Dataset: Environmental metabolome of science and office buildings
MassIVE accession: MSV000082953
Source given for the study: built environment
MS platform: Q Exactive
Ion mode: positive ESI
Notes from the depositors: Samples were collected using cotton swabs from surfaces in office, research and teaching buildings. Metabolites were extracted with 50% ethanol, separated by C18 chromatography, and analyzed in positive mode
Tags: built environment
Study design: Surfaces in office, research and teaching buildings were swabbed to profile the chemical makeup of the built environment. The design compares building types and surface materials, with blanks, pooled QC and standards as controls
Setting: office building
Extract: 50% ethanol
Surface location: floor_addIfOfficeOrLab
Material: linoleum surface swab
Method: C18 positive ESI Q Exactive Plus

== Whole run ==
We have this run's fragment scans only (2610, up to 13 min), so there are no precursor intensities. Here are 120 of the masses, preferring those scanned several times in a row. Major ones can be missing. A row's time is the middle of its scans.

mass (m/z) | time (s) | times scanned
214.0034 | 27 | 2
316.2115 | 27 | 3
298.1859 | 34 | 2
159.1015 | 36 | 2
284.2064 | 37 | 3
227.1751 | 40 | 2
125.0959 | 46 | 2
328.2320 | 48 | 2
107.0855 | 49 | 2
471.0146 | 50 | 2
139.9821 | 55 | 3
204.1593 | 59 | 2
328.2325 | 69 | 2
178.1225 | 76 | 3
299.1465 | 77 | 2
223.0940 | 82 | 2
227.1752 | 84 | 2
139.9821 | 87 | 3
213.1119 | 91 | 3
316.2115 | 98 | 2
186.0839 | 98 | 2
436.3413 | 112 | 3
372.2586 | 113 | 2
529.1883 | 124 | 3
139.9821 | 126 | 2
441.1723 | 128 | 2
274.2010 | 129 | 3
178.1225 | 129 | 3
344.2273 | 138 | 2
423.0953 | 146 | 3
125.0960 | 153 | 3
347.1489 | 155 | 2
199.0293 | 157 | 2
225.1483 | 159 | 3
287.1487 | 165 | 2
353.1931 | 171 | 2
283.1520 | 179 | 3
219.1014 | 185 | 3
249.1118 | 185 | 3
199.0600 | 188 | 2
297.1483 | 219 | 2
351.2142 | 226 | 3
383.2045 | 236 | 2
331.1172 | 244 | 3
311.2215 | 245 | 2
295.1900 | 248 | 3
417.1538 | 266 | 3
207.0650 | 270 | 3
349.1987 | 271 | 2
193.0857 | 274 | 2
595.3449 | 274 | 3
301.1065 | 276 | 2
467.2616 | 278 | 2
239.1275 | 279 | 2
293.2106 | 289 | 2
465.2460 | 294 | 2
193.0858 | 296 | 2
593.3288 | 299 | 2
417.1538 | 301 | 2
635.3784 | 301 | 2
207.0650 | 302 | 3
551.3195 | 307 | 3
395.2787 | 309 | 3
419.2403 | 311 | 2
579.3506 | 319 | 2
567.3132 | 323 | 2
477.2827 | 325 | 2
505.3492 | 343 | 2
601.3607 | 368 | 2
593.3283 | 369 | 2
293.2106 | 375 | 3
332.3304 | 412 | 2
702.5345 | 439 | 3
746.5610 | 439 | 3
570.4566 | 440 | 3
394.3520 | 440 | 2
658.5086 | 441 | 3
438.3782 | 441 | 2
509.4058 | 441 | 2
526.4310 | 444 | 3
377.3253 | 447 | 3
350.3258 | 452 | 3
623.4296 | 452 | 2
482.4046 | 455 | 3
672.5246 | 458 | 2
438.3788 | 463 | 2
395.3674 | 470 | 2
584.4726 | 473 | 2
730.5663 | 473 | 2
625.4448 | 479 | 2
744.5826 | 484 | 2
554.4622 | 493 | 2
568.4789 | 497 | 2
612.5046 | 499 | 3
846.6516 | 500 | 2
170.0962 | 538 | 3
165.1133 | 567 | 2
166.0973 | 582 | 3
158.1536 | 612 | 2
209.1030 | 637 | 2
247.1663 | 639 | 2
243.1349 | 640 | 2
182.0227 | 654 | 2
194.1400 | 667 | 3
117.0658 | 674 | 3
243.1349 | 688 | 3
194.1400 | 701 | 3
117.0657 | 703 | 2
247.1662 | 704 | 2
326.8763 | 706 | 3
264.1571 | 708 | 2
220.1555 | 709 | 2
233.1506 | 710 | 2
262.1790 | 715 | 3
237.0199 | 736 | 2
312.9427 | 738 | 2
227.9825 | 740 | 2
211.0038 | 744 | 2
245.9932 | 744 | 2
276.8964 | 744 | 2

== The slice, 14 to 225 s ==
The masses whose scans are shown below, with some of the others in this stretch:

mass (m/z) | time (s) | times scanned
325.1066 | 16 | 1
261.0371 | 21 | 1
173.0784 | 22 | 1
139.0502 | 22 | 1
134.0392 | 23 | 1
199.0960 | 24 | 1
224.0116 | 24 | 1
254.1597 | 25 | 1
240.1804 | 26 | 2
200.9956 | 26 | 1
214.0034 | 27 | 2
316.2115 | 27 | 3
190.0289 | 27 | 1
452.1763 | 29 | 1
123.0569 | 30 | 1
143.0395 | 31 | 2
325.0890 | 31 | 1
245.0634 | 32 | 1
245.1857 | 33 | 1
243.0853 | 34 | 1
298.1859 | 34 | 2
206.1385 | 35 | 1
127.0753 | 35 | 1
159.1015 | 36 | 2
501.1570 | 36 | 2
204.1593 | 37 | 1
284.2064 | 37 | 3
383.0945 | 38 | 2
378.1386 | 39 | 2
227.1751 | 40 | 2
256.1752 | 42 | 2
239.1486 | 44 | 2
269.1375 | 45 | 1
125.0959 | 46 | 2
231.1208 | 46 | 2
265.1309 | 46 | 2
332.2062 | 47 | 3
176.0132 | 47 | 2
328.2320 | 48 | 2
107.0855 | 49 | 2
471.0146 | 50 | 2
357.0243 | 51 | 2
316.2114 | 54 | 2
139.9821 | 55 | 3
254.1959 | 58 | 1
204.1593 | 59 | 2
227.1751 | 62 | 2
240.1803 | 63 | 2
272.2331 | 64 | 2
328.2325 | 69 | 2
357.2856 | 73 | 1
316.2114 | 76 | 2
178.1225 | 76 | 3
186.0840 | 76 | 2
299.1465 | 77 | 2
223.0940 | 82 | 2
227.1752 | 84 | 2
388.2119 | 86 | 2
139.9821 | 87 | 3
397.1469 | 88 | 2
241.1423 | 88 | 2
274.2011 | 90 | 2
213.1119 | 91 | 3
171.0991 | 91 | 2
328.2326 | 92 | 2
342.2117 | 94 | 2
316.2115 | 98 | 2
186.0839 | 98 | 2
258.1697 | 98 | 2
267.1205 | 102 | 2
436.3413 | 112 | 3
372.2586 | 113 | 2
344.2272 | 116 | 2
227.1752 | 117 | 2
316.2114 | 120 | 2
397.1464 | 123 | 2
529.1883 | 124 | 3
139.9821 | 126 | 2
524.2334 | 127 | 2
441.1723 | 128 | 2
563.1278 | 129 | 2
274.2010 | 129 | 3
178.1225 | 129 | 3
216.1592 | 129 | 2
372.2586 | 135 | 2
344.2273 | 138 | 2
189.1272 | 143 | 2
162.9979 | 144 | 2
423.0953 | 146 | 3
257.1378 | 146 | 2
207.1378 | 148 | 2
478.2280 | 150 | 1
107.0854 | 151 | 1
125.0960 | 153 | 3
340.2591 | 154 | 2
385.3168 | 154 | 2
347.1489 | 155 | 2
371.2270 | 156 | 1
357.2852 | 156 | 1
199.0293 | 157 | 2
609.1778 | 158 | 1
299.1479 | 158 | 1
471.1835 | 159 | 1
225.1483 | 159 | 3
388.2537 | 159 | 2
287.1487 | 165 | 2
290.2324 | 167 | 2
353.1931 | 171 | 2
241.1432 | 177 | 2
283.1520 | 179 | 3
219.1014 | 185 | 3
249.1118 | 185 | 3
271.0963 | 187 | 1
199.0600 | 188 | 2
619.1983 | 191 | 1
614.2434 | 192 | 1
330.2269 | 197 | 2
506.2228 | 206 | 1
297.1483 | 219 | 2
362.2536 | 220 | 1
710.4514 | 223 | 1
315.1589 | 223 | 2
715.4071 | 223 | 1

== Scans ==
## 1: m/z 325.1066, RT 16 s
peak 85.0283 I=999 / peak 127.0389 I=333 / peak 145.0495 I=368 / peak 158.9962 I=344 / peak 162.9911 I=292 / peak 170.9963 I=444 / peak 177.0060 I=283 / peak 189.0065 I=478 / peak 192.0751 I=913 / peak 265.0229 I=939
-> Small ions: 145.0495 C6H9O4+, 127.0389 C6H7O3+, 85.0283 C4H5O2+.

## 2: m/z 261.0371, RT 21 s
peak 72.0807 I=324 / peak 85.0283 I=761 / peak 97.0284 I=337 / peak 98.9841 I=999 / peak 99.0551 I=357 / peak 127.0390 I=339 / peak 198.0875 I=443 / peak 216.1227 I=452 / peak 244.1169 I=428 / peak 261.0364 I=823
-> Precursor loses C6H10O5 to 98.9841. Small ions: 127.0390 C6H7O3+, 99.0551 C4H7N2O+, 97.0284 C5H5O2+, 85.0283 C4H5O2+.

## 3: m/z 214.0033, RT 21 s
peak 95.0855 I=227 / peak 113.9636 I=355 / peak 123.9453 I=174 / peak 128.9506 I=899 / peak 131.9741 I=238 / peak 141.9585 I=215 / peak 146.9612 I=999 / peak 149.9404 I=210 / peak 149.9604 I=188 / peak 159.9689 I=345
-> Reads as inorganic or metal-containing ion.

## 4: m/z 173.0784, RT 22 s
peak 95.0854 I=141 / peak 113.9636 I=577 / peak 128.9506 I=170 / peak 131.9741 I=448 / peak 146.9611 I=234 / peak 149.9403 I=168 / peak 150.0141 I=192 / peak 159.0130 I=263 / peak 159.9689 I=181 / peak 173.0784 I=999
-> Reads as inorganic or metal-containing ion. This scan alone may not settle the call.

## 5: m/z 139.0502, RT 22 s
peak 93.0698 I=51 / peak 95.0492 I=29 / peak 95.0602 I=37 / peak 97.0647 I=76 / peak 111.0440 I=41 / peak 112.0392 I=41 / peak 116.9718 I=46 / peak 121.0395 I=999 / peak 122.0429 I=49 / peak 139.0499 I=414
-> Precursor loses H2O to 121.0395. Peaks explained: 121.0395 C6H5N2O+, 112.0392 C5H6NO2+. Tentatively Urocanic acid, O=C(O)C=Cc1cnc[nH]1 (C6H6N2O2, [M+H]+).
Possible structures for C6H6N2O2 [M+H]+ (probability):
0.63 Urocanic acid, O=C(O)C=Cc1cnc[nH]1
0.37 none of these

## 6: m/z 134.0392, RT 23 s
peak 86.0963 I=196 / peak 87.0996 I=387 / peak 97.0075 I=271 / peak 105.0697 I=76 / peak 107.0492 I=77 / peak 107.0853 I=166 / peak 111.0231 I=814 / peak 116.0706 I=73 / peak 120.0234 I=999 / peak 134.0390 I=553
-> Not annotated.

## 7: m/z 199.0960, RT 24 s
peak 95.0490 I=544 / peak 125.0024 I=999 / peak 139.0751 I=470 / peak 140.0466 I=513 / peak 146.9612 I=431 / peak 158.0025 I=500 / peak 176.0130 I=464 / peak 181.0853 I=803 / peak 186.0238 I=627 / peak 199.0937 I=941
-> Precursor loses H2O to 181.0853, C2H4O2 to 139.0751. Small ions: 95.0490 C6H7O+.

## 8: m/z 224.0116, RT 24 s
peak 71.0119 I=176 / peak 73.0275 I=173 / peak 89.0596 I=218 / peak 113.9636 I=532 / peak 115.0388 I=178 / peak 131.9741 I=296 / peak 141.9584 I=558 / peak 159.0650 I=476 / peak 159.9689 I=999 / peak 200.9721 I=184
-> Probably not a sample metabolite as such: iron adduct ion, FeC7H10N3O2+.

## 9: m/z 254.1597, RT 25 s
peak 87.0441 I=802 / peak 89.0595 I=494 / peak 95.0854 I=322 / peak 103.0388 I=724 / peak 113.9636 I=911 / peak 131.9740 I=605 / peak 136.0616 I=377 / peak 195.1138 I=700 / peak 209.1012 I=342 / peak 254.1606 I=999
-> Precursor loses C2H7N to 209.1012. Ion formula probably C10H24NO6+.

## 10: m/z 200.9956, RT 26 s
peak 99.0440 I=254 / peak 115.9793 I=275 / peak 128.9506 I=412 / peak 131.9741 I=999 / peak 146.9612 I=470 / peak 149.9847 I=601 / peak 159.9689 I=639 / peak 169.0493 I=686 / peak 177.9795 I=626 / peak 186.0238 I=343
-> Probably not a sample metabolite as such: iron adduct ion, FeC5H9N2O3+. This scan alone may not settle the call.

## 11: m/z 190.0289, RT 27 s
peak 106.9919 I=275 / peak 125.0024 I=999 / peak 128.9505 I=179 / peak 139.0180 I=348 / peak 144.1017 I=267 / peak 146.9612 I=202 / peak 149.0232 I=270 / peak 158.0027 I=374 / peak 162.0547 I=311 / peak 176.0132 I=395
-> Precursor loses CH4O to 158.0027.

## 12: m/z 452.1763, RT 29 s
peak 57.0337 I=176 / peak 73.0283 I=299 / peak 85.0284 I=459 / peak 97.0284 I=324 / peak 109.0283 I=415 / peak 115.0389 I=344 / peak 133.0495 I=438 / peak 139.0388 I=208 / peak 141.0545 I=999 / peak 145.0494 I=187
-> Ion C18H30NO12+, likely [M+NH4]+ of C18H26O12; structure open.

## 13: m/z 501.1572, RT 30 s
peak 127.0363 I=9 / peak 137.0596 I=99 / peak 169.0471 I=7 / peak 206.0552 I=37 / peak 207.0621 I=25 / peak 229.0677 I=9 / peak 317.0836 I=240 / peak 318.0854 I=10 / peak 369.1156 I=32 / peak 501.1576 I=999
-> Precursor loses C5H8O4 to 369.1156. Tentatively COc1cc(OC)c(OC2OC(COC3OCC(O)(CO)C3O)C(O)C(O)C2O)c(OC)c1 or a related isomer (C20H30O13, [M+Na]+). Likely class: Organooxygen compounds.

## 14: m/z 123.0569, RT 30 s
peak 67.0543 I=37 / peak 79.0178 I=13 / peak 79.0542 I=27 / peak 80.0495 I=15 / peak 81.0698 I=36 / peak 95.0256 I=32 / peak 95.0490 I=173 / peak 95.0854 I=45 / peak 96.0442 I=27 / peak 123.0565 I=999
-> Precursor loses C2H4 to 95.0256. Small ions: 96.0442 C5H6NO+, 95.0490 C6H7O+, 80.0495 C5H6N+, 79.0542 C6H7+, 67.0543 C5H7+.

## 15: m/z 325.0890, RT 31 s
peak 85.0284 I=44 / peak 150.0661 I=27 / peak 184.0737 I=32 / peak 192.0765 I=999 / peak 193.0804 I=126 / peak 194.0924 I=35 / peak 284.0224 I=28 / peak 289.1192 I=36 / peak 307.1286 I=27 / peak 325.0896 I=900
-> Composition C13H18NaO8+; not identified further. This ion alone may not settle the call.

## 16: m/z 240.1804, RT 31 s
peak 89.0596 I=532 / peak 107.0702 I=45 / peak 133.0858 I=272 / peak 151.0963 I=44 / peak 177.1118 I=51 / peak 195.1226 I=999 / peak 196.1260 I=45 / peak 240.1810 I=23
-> Precursor loses C2H7N to 195.1226. Likely 3,6,9,12-Tetraoxatetradecan-1-ol, CCOCCOCCOCCOCCO (C10H22O5, [M+NH4]+). Likely class: Organooxygen compounds.
Possible structures for C10H22O5 [M+NH4]+ (probability):
0.73 3,6,9,12-Tetraoxatetradecan-1-ol, CCOCCOCCOCCOCCO
0.27 none of these

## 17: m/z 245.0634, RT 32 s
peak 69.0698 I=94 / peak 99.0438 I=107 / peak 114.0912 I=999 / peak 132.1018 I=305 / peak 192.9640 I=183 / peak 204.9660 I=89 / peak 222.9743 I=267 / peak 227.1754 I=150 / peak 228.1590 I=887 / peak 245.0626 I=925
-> Ion formula probably C8H14NaO7+. This ion alone may not settle the call.

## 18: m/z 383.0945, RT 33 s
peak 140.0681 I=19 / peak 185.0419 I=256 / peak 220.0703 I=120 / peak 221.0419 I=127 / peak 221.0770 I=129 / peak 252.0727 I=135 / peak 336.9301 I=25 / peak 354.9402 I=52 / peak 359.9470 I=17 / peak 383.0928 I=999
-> Precursor loses C6H10O5 to 221.0419. Ion formula probably C15H20NaO10+. This scan alone may not settle the call.
Possible structures for C15H20O10 [M+Na]+ (probability):
0.04 Glucosyringic acid, COc1cc(C(=O)O)cc(OC)c1OC1OC(CO)C(O)C(O)C1O
0.03 Benzoic acid + 1O, 2MeO, O-Hex, COc1cc(C(=O)OC2OC(CO)C(O)C(O)C2O)cc(OC)c1O
0.03 COc1cc(C(=O)OC2C(O)C(O)C(O)C(O)C2O)cc(OC)c1O
0.90 none of these

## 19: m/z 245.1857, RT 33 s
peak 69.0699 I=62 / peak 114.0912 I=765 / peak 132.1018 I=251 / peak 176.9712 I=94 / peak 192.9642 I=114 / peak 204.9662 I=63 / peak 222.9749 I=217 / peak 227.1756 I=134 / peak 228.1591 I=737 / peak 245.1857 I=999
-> Ion C12H25N2O3+, likely [M+H]+ of C12H24N2O3; structure open.

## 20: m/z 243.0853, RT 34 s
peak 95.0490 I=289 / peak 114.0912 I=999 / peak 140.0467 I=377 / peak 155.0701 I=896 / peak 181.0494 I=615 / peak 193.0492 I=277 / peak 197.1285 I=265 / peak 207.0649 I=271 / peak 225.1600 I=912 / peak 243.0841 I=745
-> Precursor loses 2 H2O to 207.0649. Small ions: 155.0701 C8H11O3+, 95.0490 C6H7O+.

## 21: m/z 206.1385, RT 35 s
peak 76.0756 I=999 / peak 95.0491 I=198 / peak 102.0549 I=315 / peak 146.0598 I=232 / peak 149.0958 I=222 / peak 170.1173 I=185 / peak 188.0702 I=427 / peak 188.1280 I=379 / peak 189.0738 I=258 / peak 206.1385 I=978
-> Precursor loses H2O to 188.1280, 2 H2O to 170.1173. Fragments: 188.1280 C9H18NO3+, 102.0549 C4H8NO2+, 76.0756 C3H10NO+. [M+H]+ of C9H19NO4; probably Dexpanthenol, CC(C)(CO)C(O)C(=O)NCCCO or a near isomer.

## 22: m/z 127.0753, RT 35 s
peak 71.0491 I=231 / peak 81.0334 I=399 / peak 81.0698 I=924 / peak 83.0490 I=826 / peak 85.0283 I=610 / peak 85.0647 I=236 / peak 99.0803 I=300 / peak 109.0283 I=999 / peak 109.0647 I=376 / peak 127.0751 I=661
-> Precursor loses H2O to 109.0647, C3H6 to 85.0283, CH2O2 to 81.0698, C2H6O to 81.0334. Ion C7H11O2+, likely [M+H]+ of C7H10O2; structure open.

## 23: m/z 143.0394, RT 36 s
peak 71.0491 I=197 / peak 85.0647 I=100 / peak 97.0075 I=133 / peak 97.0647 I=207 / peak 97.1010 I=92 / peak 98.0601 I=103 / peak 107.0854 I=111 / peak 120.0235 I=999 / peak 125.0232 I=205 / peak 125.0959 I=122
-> Small ions: 98.0601 C5H8NO+, 97.0647 C6H9O+, 71.0491 C4H7O+.

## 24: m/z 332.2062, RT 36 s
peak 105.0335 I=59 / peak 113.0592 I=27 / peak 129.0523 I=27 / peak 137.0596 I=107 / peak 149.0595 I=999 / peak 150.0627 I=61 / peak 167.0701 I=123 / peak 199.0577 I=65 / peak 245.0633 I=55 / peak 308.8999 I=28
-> Ion C16H30NO6+, likely [M+NH4]+ of C16H26O6; structure open. This scan alone may not settle the call.

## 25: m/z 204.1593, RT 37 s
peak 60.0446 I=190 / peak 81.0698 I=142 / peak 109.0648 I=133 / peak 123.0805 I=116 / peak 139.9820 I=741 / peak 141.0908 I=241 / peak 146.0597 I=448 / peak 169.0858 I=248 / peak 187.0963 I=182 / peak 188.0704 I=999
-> Ion formula probably C10H22NO3+. This ion alone may not settle the call. Much of the strong signal is not assigned to this ion.

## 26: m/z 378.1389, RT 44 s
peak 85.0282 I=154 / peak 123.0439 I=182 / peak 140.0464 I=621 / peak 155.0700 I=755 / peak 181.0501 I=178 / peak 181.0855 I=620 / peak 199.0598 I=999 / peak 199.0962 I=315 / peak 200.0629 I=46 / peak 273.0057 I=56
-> [M+NH4]+ of C15H20O10: Glucosyringic acid, COc1cc(C(=O)O)cc(OC)c1OC1OC(CO)C(O)C(O)C1O, or an isomer much like it. Likely class: Tannins.
Possible structures for C15H20O10 [M+NH4]+ (probability):
0.35 Glucosyringic acid, COc1cc(C(=O)O)cc(OC)c1OC1OC(CO)C(O)C(O)C1O
0.18 Benzoic acid + 1O, 2MeO, O-Hex, COc1cc(C(=O)OC2OC(CO)C(O)C(O)C2O)cc(OC)c1O
0.47 none of these

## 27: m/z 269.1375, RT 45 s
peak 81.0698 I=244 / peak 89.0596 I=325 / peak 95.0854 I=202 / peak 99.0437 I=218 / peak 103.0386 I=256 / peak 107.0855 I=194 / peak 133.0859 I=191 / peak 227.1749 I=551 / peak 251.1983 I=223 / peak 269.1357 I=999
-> Precursor loses C6H10O5 to 107.0855. Small ions: 103.0386 C4H7O3+, 99.0437 C5H7O2+, 95.0854 C7H11+, 89.0596 C4H9O2+, 81.0698 C6H9+. Possible markers: 89.0596 (polyethylene glycol unit).

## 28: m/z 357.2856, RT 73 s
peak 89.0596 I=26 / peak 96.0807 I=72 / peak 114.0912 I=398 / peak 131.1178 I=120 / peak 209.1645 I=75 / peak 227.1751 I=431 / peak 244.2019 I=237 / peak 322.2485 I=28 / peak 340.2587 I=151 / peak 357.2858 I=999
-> Peaks explained: 340.2587 C18H34N3O3+, 244.2019 C12H26N3O2+, 227.1751 C12H23N2O2+, 209.1645 C12H21N2O+, 131.1178 C6H15N2O+, 114.0912 C6H12NO+. Ion C18H37N4O3+, likely [M+H]+ of C18H36N4O3; structure open.
Possible structures for C18H36N4O3 [M+H]+ (probability):
0.21 NCCCCCC(=O)NCCCCCC(=O)NCCCCCC(N)=O (in silico)
0.79 none of these

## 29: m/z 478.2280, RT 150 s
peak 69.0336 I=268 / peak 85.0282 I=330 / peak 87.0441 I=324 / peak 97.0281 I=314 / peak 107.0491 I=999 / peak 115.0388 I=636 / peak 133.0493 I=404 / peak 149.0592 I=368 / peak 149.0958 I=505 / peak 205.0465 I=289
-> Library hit: CC(CCc1ccc(O)cc1)OC1OC(COC2OCC(O)(CO)C2O)C(O)C(O)C1O; C21H32O11; [M+NH4]+. Isomers are not excluded. (Fatty Acyls)

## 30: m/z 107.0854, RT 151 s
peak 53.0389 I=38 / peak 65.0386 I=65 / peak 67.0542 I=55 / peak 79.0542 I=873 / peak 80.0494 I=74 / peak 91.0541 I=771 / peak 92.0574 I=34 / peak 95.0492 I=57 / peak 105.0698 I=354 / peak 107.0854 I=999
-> Peaks explained: 91.0541 C7H7+, 79.0542 C6H7+, 67.0542 C5H7+, 65.0386 C5H5+. Composition C8H11+; not identified further.

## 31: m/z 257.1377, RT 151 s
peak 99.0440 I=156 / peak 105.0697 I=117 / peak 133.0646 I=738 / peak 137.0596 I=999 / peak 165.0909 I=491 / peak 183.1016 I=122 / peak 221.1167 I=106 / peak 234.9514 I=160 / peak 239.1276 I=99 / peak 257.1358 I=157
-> Assigned product ions: 137.0596 C8H9O2+, 133.0646 C9H9O+. Composition C13H21O5+; not identified further.

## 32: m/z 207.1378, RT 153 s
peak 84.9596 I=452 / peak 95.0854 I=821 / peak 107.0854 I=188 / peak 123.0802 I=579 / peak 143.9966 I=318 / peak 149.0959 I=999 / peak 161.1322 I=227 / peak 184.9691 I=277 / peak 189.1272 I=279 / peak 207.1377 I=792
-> Composition C13H19O2+; not identified further.

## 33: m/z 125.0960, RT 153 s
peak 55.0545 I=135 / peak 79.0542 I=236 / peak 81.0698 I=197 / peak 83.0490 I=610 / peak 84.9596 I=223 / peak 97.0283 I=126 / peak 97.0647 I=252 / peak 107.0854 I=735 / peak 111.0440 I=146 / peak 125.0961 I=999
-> Fragments: 107.0854 C8H11+, 97.0647 C6H9O+, 83.0490 C5H7O+, 79.0542 C6H7+. Composition C8H13O+; not identified further.

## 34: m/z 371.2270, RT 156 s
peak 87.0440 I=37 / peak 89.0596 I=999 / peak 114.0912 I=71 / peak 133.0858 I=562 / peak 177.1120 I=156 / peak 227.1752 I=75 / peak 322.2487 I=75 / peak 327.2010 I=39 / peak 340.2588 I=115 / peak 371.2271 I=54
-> Assigned ions: 177.1120 C8H17O4+, 133.0858 C6H13O3+, 89.0596 C4H9O2+. Octaethylene glycol, OCCOCCOCCOCCOCCOCCOCCOCCO; C16H34O9, [M+H]+. No standard was run. Likely class: Organooxygen compounds.
Possible structures for C16H34O9 [M+H]+ (probability):
0.90 Octaethylene glycol, OCCOCCOCCOCCOCCOCCOCCOCCO
0.10 none of these

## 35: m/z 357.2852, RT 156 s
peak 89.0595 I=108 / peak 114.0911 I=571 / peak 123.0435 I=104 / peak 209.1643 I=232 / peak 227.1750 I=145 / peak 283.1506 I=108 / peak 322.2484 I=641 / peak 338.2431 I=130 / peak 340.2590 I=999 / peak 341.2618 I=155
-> Ion formula probably C18H37N4O3+.
Possible structures (probability):
0.22 O=C1CCCCCNC(=O)CCCCCNC(=O)CCCCCN1 as [M+NH4]+
0.03 NCCCCCC(=O)NCCCCCC(=O)NCCCCCC(N)=O as [M+H]+ (in silico)
0.75 none of these

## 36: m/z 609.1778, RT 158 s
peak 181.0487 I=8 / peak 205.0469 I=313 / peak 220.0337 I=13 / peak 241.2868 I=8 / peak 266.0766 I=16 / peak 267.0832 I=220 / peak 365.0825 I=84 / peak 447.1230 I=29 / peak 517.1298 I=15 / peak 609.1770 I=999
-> Assigned ions: 517.1298 C23H26NaO12+, 365.0825 C15H18NaO9+, 267.0832 C11H16NaO6+, 205.0469 C9H10NaO4+. Ion C26H34NaO15+, likely [M+Na]+ of C26H34O15; structure open. Likely class: Tannins.
Possible structures for C26H34O15 [M+Na]+ (probability):
0.31 COc1cc(C(=O)OCC2OC(OC(CO)C(O)c3cc(OC)c(O)c(OC)c3)C(O)C(O)C2O)cc(OC)c1O
0.11 COc1cc(C(=O)OCC2OC(Oc3c(OC)cc(C(O)C(O)CO)cc3OC)C(O)C(O)C2O)cc(OC)c1O (in silico)
0.58 none of these

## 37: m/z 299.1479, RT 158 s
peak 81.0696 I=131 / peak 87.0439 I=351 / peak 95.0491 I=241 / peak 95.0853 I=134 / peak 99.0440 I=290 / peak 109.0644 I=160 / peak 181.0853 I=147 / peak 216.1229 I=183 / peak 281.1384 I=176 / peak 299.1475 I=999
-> Level 4: C15H22O6 | [M+H]+.

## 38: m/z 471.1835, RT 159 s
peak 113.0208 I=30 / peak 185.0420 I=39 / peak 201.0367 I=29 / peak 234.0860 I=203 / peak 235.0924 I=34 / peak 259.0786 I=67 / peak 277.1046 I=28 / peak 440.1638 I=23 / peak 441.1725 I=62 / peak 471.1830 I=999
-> Fragment formulas: 441.1725 C19H30NaO10+, 259.0786 C9H16NaO7+, 185.0420 C6H10NaO5+. Ion C20H32NaO11+, likely [M+Na]+ of C20H32O11; structure open. Likely class: Benzene and substituted derivatives.
Possible structures for C20H32O11 [M+Na]+ (probability):
0.19 COc1cc(CCCO)cc(OC)c1OC(CO)COC1OC(CO)C(O)C(O)C1O (in silico)
0.13 COc1cc(OC(CO)COC2OC(CO)C(O)C(O)C2O)c(OC)cc1CCCO
0.68 none of these

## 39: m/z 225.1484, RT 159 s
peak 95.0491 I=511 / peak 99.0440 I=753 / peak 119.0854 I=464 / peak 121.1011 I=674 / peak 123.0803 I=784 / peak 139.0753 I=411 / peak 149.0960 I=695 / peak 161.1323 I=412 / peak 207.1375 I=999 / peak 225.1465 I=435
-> Fragment formulas: 207.1375 C13H19O2+, 123.0803 C8H11O+, 99.0440 C5H7O2+. Composition C13H21O3+; not identified further.

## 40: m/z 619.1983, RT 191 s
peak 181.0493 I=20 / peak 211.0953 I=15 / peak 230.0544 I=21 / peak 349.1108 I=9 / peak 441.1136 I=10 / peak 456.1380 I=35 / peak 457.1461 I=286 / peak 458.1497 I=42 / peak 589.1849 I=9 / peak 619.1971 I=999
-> Ion C28H36NaO14+, likely [M+Na]+ of C28H36O14; structure open.
Possible structures for C28H36O14 [M+Na]+ (probability):
0.16 COc1cc(C(=O)C2COC(c3cc(OC)c(OC4OC(CO)C(O)C(O)C4O)c(OC)c3)C2CO)cc(OC)c1O
0.06 COc1cc(C=CCO)cc(OC)c1OC(CO)C(=O)c1cc(OC)c(OC2OC(CO)C(O)C(O)C2O)c(OC)c1 (in silico)
0.78 none of these

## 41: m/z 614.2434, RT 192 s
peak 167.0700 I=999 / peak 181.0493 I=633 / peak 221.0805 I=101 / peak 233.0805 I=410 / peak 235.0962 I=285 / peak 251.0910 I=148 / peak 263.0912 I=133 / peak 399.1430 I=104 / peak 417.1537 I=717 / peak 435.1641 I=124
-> Elutes with scan 40, and the two masses fit one molecule, C28H36O14, as [M+Na]+ there and [M+NH4]+ here. Tentatively COc1cc(C(=O)C2COC(c3cc(OC)c(OC4OC(CO)C(O)C(O)C4O)c(OC)c3)C2CO)cc(OC)c1O or a related isomer (C28H36O14, [M+NH4]+). Likely class: Lignan glycosides.

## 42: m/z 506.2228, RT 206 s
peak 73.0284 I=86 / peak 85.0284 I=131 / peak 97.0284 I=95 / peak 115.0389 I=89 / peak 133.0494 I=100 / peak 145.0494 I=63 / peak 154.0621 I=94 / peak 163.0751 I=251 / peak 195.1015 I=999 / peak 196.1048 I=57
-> Level 3: related to the [M+NH4]+ ion of Gaultherin, COC(=O)c1ccccc1OC1OC(COC2OCC(O)C(O)C2O)C(O)C(O)C1O, with +C3H6 (+42.0470 Da). So [M+NH4]+ of C22H32O12. The formula is firmer than the structure.

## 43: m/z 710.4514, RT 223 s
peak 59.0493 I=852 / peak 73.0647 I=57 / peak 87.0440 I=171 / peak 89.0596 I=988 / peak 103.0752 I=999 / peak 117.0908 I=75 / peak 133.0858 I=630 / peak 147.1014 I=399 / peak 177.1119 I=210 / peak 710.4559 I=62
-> Tentatively COCCOCCOCCOCCOCCOCCOCCOCCOCCOCCOCCOCCOCCOCCOCCO (C31H64O16, [M+NH4]+). Likely class: Organooxygen compounds.
Possible structures for C31H64O16 [M+NH4]+ (probability):
0.53 COCCOCCOCCOCCOCCOCCOCCOCCOCCOCCOCCOCCOCCOCCOCCO
0.47 none of these

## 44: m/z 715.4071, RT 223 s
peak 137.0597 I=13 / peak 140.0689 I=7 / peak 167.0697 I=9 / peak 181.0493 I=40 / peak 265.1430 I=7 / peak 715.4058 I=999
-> Appears at about the same time as scan 43, and together they fit one molecule, C31H64O16, as [M+NH4]+ there and [M+Na]+ here. That would make the ion C31H64NaO16+.

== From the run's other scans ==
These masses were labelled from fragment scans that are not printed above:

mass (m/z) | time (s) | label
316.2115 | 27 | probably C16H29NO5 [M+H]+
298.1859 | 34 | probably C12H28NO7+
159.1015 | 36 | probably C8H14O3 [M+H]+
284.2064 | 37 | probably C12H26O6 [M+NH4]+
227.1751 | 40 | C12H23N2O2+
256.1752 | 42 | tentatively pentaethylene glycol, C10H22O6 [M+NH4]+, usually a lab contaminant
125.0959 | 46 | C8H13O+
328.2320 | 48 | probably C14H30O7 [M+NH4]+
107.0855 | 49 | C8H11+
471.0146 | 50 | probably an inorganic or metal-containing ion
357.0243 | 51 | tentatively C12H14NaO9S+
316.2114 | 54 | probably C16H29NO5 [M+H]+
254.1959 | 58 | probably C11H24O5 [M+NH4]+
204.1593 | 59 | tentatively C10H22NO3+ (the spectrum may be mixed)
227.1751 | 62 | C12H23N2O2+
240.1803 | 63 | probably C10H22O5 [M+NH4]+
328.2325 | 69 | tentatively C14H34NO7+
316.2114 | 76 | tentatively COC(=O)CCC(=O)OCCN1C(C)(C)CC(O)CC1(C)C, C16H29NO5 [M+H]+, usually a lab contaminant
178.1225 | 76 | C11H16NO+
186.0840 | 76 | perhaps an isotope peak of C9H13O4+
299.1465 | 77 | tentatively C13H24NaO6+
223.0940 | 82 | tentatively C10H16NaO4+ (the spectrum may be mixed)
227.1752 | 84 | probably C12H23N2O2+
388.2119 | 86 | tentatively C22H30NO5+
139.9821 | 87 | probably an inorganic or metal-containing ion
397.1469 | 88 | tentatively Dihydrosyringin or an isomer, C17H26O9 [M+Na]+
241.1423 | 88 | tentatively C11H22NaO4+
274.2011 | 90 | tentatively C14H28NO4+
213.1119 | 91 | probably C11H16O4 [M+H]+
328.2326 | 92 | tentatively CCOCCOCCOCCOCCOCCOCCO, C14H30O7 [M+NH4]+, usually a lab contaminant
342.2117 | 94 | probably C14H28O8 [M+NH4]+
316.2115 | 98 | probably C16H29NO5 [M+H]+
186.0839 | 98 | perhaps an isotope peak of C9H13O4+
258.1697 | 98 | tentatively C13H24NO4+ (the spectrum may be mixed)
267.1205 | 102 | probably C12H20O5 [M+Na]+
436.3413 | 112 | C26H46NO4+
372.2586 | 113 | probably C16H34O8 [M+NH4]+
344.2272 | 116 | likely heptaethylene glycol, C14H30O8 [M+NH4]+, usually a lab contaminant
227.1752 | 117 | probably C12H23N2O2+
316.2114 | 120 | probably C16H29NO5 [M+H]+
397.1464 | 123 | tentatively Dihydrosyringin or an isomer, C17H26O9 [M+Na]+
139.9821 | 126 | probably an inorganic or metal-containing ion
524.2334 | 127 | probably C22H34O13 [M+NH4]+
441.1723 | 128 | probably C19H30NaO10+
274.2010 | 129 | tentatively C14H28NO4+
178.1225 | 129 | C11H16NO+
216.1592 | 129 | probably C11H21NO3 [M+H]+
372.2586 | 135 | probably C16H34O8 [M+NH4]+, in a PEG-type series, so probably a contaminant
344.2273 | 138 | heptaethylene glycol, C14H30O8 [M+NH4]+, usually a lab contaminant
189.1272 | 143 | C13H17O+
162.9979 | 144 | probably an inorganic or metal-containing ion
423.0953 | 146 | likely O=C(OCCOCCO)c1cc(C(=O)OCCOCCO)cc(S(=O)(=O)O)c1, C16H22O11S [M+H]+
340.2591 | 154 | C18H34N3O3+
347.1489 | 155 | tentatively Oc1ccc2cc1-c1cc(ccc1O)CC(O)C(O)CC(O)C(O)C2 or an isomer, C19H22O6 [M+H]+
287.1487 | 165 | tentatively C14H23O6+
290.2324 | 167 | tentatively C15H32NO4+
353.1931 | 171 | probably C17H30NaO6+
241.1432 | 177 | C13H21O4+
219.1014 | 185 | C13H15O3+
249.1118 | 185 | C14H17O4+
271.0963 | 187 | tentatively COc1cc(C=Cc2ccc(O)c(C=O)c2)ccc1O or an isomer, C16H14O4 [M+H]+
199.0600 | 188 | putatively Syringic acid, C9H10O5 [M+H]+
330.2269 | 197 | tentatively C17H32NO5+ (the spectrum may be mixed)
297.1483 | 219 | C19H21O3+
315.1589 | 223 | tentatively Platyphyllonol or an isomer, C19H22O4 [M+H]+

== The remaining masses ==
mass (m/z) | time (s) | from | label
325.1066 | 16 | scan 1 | unlabelled
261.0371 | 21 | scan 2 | unlabelled
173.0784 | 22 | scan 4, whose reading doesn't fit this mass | unlabelled
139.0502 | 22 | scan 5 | tentatively Urocanic acid, C6H6N2O2 [M+H]+
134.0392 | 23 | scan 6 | unlabelled
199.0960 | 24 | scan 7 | unlabelled
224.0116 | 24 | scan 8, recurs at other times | probably an iron adduct ion (perhaps background, or a peak's tail)
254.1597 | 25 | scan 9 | tentatively C10H24NO6+
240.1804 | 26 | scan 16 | likely 3,6,9,12-Tetraoxatetradecan-1-ol, C10H22O5 [M+NH4]+, usually a lab contaminant
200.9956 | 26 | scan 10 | probably an iron adduct ion
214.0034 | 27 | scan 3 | probably an inorganic or metal-containing ion
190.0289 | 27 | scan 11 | unlabelled
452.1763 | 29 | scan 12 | probably C18H26O12 [M+NH4]+
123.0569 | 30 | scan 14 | unlabelled
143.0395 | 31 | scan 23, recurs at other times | unlabelled (perhaps background, or a peak's tail)
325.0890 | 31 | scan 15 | probably C13H18NaO8+
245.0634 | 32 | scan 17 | tentatively C8H14NaO7+
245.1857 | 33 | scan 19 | probably C12H24N2O3 [M+H]+
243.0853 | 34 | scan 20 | unlabelled
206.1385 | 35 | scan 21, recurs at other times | likely Dexpanthenol or an isomer, C9H19NO4 [M+H]+ (perhaps background, or a peak's tail)
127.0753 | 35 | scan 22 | probably C7H10O2 [M+H]+
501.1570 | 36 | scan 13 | tentatively COc1cc(OC)c(OC2OC(COC3OCC(O)(CO)C3O)C(O)C(O)C2O)c(OC)c1 or an isomer, C20H30O13 [M+Na]+
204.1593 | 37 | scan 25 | tentatively C10H22NO3+ (the spectrum may be mixed)
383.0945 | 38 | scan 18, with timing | probably [M+Na]+ of the molecule that gives 378.1386 (Glucosyringic acid or an isomer)
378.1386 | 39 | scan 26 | Glucosyringic acid or an isomer, C15H20O10 [M+NH4]+
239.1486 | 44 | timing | probably [M+H]+ of the molecule that gives 256.1752 (tentatively pentaethylene glycol), usually a lab contaminant
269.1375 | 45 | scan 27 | unlabelled
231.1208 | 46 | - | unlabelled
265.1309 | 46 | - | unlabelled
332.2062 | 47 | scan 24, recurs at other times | probably C16H26O6 [M+NH4]+ (perhaps background, or a peak's tail)
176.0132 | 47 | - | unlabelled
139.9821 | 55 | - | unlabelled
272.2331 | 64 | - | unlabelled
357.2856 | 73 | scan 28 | probably C18H36N4O3 [M+H]+
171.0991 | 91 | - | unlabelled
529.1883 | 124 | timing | probably [M+Na]+ of the molecule that gives 524.2334 (C22H34O13)
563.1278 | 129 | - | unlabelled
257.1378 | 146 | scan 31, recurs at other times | C13H21O5+ (perhaps background, or a peak's tail)
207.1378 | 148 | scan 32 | C13H19O2+
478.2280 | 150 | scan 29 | putatively CC(CCc1ccc(O)cc1)OC1OC(COC2OCC(O)(CO)C2O)C(O)C(O)C1O or an isomer, C21H32O11 [M+NH4]+
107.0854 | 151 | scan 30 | C8H11+
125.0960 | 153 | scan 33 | C8H13O+
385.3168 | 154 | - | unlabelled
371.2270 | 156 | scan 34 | Octaethylene glycol, C16H34O9 [M+H]+, usually a lab contaminant
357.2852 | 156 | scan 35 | tentatively C18H37N4O3+
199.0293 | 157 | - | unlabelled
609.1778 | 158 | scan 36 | probably C26H34O15 [M+Na]+
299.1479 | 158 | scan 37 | probably C15H22O6 [M+H]+
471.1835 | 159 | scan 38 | probably C20H32O11 [M+Na]+
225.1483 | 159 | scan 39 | C13H21O3+
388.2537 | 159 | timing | probably [M+NH4]+ of the molecule that gives 371.2270 (Octaethylene glycol), usually a lab contaminant
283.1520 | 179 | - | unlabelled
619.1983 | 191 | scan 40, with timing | probably [M+Na]+ of the molecule that gives 614.2434 (C28H36O14)
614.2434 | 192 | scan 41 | tentatively COc1cc(C(=O)C2COC(c3cc(OC)c(OC4OC(CO)C(O)C(O)C4O)c(OC)c3)C2CO)cc(OC)c1O or an isomer, C28H36O14 [M+NH4]+
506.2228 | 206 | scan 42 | probably C22H32O12 [M+NH4]+
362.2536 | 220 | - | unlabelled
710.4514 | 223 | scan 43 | tentatively COCCOCCOCCOCCOCCOCCOCCOCCOCCOCCOCCOCCOCCOCCOCCO, C31H64O16 [M+NH4]+, usually a lab contaminant
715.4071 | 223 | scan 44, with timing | probably [M+Na]+ of the molecule that gives 710.4514 (C31H64O16), usually a lab contaminant

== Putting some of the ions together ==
- At 39 s, 2 masses probably come from one molecule, Glucosyringic acid or an isomer (C15H20O10): 378.1386 [M+NH4]+ and 383.0945 [M+Na]+.
- At 42 s, 2 masses probably come from one molecule, tentatively pentaethylene glycol (C10H22O6), usually a lab contaminant: 256.1752 [M+NH4]+ and 239.1486 [M+H]+.
- At 127 s, 2 masses probably come from one molecule, C22H34O13: 524.2334 [M+NH4]+ and 529.1883 [M+Na]+.
- At 156 s, 2 masses probably come from one molecule, Octaethylene glycol (C16H34O9), usually a lab contaminant: 371.2270 [M+H]+ and 388.2537 [M+NH4]+.
- At 192 s, 2 masses probably come from one molecule, tentatively COc1cc(C(=O)C2COC(c3cc(OC)c(OC4OC(CO)C(O)C(O)C4O)c(OC)c3)C2CO)cc(OC)c1O or an isomer (C28H36O14): 614.2434 [M+NH4]+ and 619.1983 [M+Na]+.
- At 223 s, 2 masses probably come from one molecule, tentatively COCCOCCOCCOCCOCCOCCOCCOCCOCCOCCOCCOCCOCCOCCOCCO (C31H64O16), usually a lab contaminant: 710.4514 [M+NH4]+ and 715.4071 [M+Na]+.